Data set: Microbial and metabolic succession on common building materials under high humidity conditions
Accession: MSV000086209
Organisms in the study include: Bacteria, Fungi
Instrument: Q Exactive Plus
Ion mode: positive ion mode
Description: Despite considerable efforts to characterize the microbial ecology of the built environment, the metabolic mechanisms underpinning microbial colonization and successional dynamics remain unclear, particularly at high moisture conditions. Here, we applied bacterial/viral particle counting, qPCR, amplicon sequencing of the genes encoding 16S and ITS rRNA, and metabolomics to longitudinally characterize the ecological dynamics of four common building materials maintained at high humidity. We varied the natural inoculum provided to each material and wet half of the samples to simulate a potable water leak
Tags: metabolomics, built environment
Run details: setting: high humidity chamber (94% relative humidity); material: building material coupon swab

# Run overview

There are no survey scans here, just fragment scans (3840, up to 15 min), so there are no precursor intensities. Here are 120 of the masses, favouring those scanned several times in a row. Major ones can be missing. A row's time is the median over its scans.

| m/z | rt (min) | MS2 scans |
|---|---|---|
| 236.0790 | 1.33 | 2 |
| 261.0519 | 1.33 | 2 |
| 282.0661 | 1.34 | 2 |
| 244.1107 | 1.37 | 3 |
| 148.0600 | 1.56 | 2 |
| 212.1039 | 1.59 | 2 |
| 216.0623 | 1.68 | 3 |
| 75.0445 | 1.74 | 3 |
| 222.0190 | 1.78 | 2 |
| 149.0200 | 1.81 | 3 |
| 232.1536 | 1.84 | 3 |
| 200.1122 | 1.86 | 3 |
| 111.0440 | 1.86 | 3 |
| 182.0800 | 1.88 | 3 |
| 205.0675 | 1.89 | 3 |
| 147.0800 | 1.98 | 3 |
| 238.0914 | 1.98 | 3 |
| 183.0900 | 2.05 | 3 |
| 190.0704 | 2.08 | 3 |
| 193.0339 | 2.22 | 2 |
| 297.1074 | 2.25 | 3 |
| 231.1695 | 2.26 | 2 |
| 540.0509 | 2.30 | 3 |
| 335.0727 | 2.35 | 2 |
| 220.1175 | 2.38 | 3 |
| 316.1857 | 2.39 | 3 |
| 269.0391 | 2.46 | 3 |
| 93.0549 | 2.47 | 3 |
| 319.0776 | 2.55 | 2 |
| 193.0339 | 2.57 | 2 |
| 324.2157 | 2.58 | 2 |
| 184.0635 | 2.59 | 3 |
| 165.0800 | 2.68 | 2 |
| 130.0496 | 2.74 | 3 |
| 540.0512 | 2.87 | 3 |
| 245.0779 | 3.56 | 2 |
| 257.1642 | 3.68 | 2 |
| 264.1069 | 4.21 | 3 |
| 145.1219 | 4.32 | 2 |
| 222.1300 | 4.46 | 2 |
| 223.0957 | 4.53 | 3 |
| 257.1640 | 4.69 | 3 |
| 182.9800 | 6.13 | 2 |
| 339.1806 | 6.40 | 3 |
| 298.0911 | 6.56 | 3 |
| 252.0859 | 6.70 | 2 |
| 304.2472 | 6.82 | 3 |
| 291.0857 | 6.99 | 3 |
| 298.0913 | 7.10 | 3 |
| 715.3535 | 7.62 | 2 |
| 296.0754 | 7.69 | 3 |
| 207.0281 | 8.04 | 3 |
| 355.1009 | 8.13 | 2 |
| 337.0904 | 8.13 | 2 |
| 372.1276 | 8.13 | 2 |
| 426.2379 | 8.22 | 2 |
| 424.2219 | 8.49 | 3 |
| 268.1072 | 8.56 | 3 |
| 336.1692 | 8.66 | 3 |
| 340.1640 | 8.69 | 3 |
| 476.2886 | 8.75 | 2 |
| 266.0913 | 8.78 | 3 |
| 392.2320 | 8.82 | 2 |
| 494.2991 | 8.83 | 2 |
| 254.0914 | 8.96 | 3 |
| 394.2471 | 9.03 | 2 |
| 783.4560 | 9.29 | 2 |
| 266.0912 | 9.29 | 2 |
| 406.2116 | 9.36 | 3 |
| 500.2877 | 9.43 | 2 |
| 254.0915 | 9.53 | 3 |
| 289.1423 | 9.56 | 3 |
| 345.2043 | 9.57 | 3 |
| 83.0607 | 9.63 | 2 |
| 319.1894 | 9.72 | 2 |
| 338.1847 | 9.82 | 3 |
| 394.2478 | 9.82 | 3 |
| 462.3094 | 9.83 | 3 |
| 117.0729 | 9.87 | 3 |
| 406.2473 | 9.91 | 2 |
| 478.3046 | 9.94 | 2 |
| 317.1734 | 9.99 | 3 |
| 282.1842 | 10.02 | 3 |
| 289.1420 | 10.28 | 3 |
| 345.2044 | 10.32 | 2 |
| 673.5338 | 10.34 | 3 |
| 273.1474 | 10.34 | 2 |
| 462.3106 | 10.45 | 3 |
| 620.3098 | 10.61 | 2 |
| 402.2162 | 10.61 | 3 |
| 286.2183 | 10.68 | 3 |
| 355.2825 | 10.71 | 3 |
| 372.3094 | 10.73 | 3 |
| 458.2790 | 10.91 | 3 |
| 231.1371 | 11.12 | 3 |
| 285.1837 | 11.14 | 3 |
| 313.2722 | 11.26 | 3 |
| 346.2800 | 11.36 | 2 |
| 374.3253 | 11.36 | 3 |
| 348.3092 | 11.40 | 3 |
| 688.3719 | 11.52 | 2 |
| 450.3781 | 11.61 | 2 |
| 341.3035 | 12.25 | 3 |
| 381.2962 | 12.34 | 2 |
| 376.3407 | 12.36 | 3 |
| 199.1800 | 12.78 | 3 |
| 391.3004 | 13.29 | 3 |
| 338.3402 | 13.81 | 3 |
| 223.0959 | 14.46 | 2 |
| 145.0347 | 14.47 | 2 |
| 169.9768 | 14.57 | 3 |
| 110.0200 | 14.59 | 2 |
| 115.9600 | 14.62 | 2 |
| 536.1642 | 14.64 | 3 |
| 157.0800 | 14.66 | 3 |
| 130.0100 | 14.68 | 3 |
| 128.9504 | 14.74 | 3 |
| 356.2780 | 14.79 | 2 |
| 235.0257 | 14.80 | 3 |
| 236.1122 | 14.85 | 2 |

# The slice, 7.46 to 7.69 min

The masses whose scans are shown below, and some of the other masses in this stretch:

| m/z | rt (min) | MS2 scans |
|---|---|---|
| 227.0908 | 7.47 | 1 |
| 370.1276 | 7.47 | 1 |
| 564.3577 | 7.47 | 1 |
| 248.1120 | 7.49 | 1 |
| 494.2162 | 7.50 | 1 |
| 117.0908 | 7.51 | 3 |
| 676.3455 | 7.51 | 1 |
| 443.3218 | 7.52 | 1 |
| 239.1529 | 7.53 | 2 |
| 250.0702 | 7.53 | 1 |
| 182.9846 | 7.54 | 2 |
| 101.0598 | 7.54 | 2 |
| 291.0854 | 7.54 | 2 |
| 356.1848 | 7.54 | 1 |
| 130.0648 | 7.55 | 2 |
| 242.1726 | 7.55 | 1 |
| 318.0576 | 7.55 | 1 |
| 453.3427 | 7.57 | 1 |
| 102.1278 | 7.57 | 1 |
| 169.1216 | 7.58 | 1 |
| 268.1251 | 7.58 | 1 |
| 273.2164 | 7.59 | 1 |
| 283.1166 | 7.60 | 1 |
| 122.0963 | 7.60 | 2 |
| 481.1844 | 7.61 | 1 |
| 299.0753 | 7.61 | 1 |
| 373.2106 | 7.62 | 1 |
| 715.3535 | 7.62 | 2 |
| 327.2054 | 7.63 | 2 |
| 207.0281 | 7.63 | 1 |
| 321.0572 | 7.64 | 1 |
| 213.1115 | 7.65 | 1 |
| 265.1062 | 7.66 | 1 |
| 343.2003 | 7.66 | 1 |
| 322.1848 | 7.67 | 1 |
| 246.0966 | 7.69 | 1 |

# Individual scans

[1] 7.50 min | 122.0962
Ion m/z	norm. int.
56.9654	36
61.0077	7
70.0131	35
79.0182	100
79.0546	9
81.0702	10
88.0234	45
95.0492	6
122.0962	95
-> Composition C8H12N+; not identified further. This scan alone may not settle the call. Some main peaks are unassigned, so the spectrum may be mixed.

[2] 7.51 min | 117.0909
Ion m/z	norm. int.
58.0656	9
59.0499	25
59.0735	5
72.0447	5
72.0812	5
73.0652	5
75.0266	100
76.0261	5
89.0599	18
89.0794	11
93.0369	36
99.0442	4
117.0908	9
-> Ion C6H13O2+, likely [M+H]+ of C6H12O2; structure open. Some main peaks are unassigned, so the spectrum may be mixed.

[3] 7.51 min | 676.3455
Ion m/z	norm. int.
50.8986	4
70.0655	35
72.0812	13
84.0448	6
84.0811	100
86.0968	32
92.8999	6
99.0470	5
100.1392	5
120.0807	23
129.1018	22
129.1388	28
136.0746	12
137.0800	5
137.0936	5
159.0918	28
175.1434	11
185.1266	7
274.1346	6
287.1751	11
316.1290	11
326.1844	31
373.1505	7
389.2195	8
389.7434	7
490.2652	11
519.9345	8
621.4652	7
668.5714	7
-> Ion formula probably C35H46N7O7+. Estimated probability 0.51.
Assigned peaks: 70.0655 C4H8N+; 72.0812 C4H10N+; 84.0448 C4H6NO+; 84.0811 C5H10N+; 86.0968 C5H12N+; 120.0807 C8H10N+; 129.1018 C6H13N2O+; 129.1388 C7H17N2+; 136.0746 C6H8N4+•; 159.0918 C10H11N2+; 175.1434 C8H19N2O2+; 287.1751 C17H23N2O2+; 373.1505 C18H21N4O5+; 490.2652 C24H36N5O6+

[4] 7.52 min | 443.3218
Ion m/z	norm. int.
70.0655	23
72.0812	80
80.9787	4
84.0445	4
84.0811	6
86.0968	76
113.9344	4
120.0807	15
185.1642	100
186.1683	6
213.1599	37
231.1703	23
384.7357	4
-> Ion C22H43N4O5+, likely [M+H]+ of C22H42N4O5; structure open. Estimated probability 0.96. Likely class: Polypeptides.
Assigned peaks: 70.0655 C4H8N+; 72.0812 C4H10N+; 84.0445 C4H6NO+; 84.0811 C5H10N+; 86.0968 C5H12N+; 120.0807 C8H10N+; 185.1642 C10H21N2O+; 213.1599 C11H21N2O2+; 231.1703 C11H23N2O3+

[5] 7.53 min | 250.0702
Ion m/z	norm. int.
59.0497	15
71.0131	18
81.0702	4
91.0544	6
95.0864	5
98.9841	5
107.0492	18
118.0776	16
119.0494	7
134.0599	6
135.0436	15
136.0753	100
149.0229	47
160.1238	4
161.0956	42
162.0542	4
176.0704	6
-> Ion formula probably C12H12NO5+. Estimated probability 0.63.
Assigned peaks: 59.0497 C3H7O+; 71.0131 C3H3O2+; 81.0702 C6H9+; 91.0544 C7H7+; 107.0492 C7H7O+; 118.0776 C9H10+•; 119.0494 C8H7O+; 134.0599 C8H8NO+; 135.0436 C8H7O2+; 136.0753 C8H10NO+; 149.0229 C8H5O3+; 162.0542 C9H8NO2+; 176.0704 C10H10NO2+

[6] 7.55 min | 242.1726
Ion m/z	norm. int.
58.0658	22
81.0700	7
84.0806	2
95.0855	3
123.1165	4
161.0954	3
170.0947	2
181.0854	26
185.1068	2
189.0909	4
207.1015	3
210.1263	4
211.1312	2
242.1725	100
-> Low-mass fragments fit 58.0658 C3H8N+.

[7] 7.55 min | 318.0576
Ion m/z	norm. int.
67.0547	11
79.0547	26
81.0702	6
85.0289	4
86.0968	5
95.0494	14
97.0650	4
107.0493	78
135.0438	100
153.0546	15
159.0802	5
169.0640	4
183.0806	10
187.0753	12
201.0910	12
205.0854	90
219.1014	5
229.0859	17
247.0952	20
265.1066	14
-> Ion C13H13NNaO7+, likely [M+Na]+ of C13H13NO7; structure open. This ion alone may not settle the call. Estimated probability 0.85.
Assigned peaks: 67.0547 C5H7+; 79.0547 C6H7+; 81.0702 C6H9+; 85.0289 C4H5O2+; 95.0494 C6H7O+; 97.0650 C6H9O+; 107.0493 C7H7O+; 135.0438 C8H7O2+; 153.0546 C8H9O3+; 159.0802 C11H11O+; 169.0640 C12H9O+; 187.0753 C12H11O2+; 205.0854 C12H13O3+

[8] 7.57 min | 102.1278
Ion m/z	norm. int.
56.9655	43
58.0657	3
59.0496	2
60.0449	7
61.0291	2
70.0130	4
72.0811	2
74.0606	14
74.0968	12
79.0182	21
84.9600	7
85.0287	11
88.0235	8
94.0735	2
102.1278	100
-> Ion formula probably C6H16N+.

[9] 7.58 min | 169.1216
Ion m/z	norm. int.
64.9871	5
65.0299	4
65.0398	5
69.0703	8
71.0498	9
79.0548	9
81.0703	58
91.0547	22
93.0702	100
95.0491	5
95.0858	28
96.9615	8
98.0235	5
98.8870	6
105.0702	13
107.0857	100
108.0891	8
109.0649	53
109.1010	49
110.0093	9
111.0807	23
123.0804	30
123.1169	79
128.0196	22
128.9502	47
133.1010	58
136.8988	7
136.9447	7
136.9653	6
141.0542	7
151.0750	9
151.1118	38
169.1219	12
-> Ion C10H17O2+, likely [M+H]+ of C10H16O2; structure open. Estimated probability 0.72.
Assigned peaks: 69.0703 C5H9+; 71.0498 C4H7O+; 79.0548 C6H7+; 81.0703 C6H9+; 91.0547 C7H7+; 93.0702 C7H9+; 95.0491 C6H7O+; 95.0858 C7H11+; 105.0702 C8H9+; 107.0857 C8H11+; 109.0649 C7H9O+; 109.1010 C8H13+; 111.0807 C7H11O+; 123.0804 C8H11O+; 123.1169 C9H15+; 133.1010 C10H13+; 151.1118 C10H15O+; 169.1219 C10H17O2+ (precursor)

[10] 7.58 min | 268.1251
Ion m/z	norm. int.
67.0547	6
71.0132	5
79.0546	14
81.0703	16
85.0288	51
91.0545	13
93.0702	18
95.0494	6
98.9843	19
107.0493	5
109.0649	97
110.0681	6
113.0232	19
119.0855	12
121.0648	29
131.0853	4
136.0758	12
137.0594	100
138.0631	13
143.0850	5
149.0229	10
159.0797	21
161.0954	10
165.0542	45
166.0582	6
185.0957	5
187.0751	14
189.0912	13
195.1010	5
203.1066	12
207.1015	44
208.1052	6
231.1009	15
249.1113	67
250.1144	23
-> Ion formula probably C14H19O5+. What was isolated is the M+1 isotope of that ion. Estimated probability 0.67.

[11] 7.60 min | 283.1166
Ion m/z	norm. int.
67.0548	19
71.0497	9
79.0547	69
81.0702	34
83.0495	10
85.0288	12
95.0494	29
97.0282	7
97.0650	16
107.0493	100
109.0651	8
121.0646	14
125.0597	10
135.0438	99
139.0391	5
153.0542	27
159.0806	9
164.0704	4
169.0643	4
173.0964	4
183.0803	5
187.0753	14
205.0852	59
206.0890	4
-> Ion C14H19O6+, likely [M+H]+ of C14H18O6; structure open. Estimated probability 0.97.
Chance of each structure for C14H18O6 [M+H]+: CC1CC=CC(=O)OC(C)CC(O)C(=O)C=CC(=O)O1 0.13; not listed 0.87
Assigned peaks: 67.0548 C5H7+; 71.0497 C4H7O+; 79.0547 C6H7+; 81.0702 C6H9+; 83.0495 C5H7O+; 85.0288 C4H5O2+; 95.0494 C6H7O+; 97.0282 C5H5O2+; 97.0650 C6H9O+; 107.0493 C7H7O+; 109.0651 C7H9O+; 121.0646 C8H9O+; 125.0597 C7H9O2+; 135.0438 C8H7O2+; 139.0391 C7H7O3+; 153.0542 C8H9O3+; 159.0806 C11H11O+; 169.0643 C12H9O+; 173.0964 C12H13O+; 183.0803 C13H11O+; 187.0753 C12H11O2+; 205.0852 C12H13O3+

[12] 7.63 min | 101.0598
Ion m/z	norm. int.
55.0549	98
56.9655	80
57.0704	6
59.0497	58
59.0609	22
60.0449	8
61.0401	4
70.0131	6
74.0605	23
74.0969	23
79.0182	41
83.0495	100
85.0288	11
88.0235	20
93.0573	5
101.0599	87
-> Ion C5H9O2+, likely [M+H]+ of C5H8O2; structure open. Estimated probability 0.98.
Chance of each structure for C5H8O2 [M+H]+: Acetylacetone, CC(=O)CC(C)=O 0.35; 4-Oxopentanal, CC(=O)CCC=O 0.10; Glutaraldehyde, O=CCCCC=O 0.09; not listed 0.46
Assigned peaks: 55.0549 C4H7+; 57.0704 C4H9+; 59.0497 C3H7O+; 83.0495 C5H7O+; 85.0288 C4H5O2+; 101.0599 C5H9O2+ (precursor)

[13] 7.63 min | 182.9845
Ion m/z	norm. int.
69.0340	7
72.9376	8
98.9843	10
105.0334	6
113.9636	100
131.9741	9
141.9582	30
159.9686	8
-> Reads as inorganic or metal-containing ion. Estimated probability 0.80.

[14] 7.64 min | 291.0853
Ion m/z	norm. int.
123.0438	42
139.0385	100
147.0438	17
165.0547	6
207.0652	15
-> [M+H]+, C15H14O6, Oc1cc(O)c2c(c1)OC(c1ccc(O)c(O)c1)C(O)C2, epicatechin [level 2] Could also be 3`,4,4`,5,7-Pentahydroxyflavan (Oc1cc(O)c2c(c1)OC(c1ccc(O)c(O)c1)CC2O).
Assigned peaks: 123.0438 C7H7O2+; 139.0385 C7H7O3+; 147.0438 C9H7O2+; 165.0547 C9H9O3+; 207.0652 C11H11O4+

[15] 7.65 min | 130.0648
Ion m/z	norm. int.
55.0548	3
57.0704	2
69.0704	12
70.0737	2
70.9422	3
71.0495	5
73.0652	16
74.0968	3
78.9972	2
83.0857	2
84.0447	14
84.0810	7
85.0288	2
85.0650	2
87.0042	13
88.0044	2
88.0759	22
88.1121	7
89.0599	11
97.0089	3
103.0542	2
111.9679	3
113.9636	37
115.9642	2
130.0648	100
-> Ion formula probably C9H8N+. The call may need more than this one scan.

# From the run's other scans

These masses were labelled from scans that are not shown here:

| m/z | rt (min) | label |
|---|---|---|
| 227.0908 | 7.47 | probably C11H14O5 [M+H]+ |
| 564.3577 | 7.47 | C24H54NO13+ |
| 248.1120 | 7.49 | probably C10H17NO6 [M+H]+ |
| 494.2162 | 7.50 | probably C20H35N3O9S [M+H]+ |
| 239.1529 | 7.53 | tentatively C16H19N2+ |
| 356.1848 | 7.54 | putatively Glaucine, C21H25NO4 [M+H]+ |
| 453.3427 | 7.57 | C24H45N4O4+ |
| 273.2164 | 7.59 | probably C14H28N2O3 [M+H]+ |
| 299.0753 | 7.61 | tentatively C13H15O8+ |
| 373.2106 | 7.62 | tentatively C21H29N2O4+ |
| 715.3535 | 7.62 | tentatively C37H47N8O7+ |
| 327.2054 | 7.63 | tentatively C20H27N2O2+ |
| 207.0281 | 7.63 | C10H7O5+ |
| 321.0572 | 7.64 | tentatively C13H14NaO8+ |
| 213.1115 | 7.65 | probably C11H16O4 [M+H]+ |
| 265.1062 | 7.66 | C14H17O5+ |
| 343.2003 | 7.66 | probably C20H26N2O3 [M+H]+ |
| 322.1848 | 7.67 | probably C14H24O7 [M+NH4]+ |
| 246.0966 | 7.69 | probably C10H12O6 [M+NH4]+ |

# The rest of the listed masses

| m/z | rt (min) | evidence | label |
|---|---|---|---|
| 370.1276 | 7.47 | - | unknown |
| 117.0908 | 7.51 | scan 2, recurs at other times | probably C6H12O2 [M+H]+ (the spectrum may be mixed) (perhaps background, or a peak's tail) |
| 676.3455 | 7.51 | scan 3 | tentatively C35H46N7O7+ |
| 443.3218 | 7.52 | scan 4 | probably C22H42N4O5 [M+H]+ |
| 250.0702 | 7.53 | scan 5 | tentatively C12H12NO5+ |
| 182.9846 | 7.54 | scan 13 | probably an inorganic or metal-containing ion |
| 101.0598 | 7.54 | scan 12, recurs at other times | probably C5H8O2 [M+H]+ (perhaps background, or a peak's tail) |
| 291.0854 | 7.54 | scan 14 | putatively epicatechin or an isomer, C15H14O6 [M+H]+ |
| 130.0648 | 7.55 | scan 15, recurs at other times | tentatively C9H8N+ (perhaps background, or a peak's tail) |
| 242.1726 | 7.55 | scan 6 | unknown |
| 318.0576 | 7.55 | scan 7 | probably C13H13NO7 [M+Na]+ |
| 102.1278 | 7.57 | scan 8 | tentatively C6H16N+ |
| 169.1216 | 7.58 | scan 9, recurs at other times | probably C10H16O2 [M+H]+ (perhaps background, or a peak's tail) |
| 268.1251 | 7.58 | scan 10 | perhaps an isotope peak of C14H19O5+ |
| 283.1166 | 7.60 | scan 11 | probably C14H18O6 [M+H]+ |
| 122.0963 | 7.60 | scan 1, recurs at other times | probably C8H12N+ (the spectrum may be mixed) (perhaps background, or a peak's tail) |
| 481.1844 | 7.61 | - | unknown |